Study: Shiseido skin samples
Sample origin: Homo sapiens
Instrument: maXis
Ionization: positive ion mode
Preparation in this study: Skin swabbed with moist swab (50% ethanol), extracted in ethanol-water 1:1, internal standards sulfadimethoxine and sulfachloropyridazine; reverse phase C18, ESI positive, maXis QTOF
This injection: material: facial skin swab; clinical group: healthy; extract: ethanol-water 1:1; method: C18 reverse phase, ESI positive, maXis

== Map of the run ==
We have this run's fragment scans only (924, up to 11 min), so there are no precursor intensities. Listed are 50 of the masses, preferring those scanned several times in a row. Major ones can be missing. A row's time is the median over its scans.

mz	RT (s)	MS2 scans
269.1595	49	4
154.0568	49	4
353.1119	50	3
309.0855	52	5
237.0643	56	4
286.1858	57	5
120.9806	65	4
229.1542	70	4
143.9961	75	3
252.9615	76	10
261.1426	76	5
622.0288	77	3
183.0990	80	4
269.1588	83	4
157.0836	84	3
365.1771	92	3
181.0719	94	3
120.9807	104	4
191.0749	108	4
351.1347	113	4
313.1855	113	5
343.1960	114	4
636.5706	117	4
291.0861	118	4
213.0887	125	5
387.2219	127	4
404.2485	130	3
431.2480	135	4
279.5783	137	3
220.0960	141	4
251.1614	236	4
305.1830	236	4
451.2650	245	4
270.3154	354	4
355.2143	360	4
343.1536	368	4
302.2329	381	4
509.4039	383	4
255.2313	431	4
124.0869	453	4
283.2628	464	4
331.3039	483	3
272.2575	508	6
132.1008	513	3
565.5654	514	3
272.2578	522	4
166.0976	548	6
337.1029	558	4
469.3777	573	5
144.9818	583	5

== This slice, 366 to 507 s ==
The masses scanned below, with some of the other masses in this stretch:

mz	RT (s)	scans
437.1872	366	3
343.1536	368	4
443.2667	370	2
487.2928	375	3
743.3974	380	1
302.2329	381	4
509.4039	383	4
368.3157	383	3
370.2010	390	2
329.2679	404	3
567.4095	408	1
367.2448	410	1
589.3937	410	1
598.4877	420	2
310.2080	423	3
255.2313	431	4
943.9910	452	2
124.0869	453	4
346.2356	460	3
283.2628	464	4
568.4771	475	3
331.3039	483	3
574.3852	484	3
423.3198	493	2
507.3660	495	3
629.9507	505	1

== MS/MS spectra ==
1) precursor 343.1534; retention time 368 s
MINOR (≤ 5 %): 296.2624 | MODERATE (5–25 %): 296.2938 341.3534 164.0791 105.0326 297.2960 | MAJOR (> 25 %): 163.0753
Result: Di(propylene glycol) dibenzoate, CC(COCC(C)OC(=O)c1ccccc1)OC(=O)c1ccccc1 or a close isomer (C20H22O5, [M+H]+).
Chance of each structure for C20H22O5 [M+H]+: 0.44 Di(propylene glycol) dibenzoate, CC(COCC(C)OC(=O)c1ccccc1)OC(=O)c1ccccc1 | 0.17 2-(2-benzoyloxypropoxy)propyl benzoate, CC(COC(=O)c1ccccc1)OCC(C)OC(=O)c1ccccc1 | 0.10 2-(1-benzoyloxypropan-2-yloxy)propyl benzoate, CC(COC(=O)c1ccccc1)OC(C)COC(=O)c1ccccc1 | 0.07 3-(3-benzoyloxypropoxy)propyl benzoate, O=C(OCCCOCCCOC(=O)c1ccccc1)c1ccccc1 | 0.22 other

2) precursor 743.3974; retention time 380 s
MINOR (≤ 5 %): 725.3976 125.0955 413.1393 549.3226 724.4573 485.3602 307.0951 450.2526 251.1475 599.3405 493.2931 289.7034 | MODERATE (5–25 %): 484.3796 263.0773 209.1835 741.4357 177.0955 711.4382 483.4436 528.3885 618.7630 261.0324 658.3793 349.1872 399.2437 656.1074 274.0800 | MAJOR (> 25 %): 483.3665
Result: A weak lead: PI 25:1;O2, C34H63O15P, [M+H]+.

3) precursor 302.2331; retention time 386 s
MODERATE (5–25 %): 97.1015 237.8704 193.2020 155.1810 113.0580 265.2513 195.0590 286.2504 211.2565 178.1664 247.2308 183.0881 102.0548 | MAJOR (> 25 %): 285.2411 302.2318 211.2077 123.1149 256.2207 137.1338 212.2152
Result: Ion formula probably C16H32NO4+. A better scan would help confirm this. Some main peaks are unassigned, so the spectrum may be mixed.

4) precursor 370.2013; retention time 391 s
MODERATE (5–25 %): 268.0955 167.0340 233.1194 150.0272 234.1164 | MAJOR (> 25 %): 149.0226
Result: Composition C22H28NO4+; not identified further. Class: Benzene and substituted derivatives.

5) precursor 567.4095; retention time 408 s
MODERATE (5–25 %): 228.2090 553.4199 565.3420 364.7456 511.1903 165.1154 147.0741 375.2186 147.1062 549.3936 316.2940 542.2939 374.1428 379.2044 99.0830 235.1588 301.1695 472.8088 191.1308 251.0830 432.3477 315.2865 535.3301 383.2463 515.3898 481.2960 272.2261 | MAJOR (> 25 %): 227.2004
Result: [M+H]+ of C29H58O10; a weak lead is CCCCCCCCCCCC(=O)OCCOCCOCCOCCOCCOCCOCCOCCOC or something close to it. A better scan would help confirm this.

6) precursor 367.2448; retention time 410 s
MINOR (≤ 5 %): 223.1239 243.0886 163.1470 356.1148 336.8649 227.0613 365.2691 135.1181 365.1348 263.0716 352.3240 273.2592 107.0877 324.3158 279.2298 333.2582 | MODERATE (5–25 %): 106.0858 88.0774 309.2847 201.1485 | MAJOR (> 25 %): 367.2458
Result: Low-mass fragments fit 135.1181 C10H15+, 106.0858 C4H12NO2+, 88.0774 C4H10NO+. No confident formula. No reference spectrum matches.

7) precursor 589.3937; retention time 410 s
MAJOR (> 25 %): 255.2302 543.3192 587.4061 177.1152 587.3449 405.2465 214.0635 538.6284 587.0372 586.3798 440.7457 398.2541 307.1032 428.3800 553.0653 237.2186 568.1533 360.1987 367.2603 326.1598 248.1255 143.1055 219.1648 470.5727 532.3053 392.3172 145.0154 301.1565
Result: Elutes with scan 5, and together they fit one molecule, C29H58O10, as [M+H]+ there and [M+Na]+ here. The ion is then C29H58NaO10+.

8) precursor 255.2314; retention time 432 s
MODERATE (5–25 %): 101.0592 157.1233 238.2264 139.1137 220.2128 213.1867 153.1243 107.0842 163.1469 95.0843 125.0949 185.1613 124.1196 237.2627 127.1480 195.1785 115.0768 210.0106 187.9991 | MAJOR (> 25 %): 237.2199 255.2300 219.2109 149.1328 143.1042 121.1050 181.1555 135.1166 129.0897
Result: Composition C16H31O2+; not identified further.

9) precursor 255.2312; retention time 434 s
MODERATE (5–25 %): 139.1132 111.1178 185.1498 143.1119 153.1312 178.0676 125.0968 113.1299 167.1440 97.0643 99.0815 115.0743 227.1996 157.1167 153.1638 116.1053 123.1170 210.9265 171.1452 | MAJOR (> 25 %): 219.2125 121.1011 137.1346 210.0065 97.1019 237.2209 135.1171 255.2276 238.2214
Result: Composition C16H31O2+; not identified further.

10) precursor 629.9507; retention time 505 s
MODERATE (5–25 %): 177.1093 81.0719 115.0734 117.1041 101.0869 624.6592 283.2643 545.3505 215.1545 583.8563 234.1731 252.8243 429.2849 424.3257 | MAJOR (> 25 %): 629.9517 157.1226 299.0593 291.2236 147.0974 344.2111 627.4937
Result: Low-mass fragments fit 117.1041 C5H13N2O+, 81.0719 C6H9+. No confident formula. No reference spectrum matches.

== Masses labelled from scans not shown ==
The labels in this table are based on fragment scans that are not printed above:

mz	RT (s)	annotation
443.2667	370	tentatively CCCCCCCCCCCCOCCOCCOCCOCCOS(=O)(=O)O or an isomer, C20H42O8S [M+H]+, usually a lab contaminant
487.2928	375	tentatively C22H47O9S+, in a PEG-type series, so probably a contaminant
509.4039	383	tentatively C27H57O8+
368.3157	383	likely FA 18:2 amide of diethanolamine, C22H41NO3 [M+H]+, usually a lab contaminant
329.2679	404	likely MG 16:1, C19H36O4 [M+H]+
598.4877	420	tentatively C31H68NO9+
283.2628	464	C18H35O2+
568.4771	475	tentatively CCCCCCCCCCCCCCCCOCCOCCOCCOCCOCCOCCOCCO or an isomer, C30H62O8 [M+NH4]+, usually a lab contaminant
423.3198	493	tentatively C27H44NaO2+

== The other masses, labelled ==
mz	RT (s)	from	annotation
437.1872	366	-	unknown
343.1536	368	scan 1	Di(propylene glycol) dibenzoate or an isomer, C20H22O5 [M+H]+, usually a lab contaminant
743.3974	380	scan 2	tentatively PI 25:1;O2, C34H63O15P [M+H]+
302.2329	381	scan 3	tentatively C16H32NO4+ (the spectrum may be mixed)
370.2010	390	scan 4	C22H28NO4+
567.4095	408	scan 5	tentatively CCCCCCCCCCCC(=O)OCCOCCOCCOCCOCCOCCOCCOCCOC or an isomer, C29H58O10 [M+H]+, usually a lab contaminant
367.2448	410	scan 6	unknown
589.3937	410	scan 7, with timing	probably [M+Na]+ of the molecule that gives 567.4095 (tentatively CCCCCCCCCCCC(=O)OCCOCCOCCOCCOCCOCCOCCOCCOC or an isomer), usually a lab contaminant
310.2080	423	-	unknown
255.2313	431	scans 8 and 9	C16H31O2+
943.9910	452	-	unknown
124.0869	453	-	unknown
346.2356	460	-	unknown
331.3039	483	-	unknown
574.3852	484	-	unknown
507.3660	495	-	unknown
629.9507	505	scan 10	unknown

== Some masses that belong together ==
- At 408 s, 2 masses probably come from one molecule, tentatively CCCCCCCCCCCC(=O)OCCOCCOCCOCCOCCOCCOCCOCCOC or an isomer (C29H58O10), usually a lab contaminant: 567.4095 [M+H]+ and 589.3937 [M+Na]+.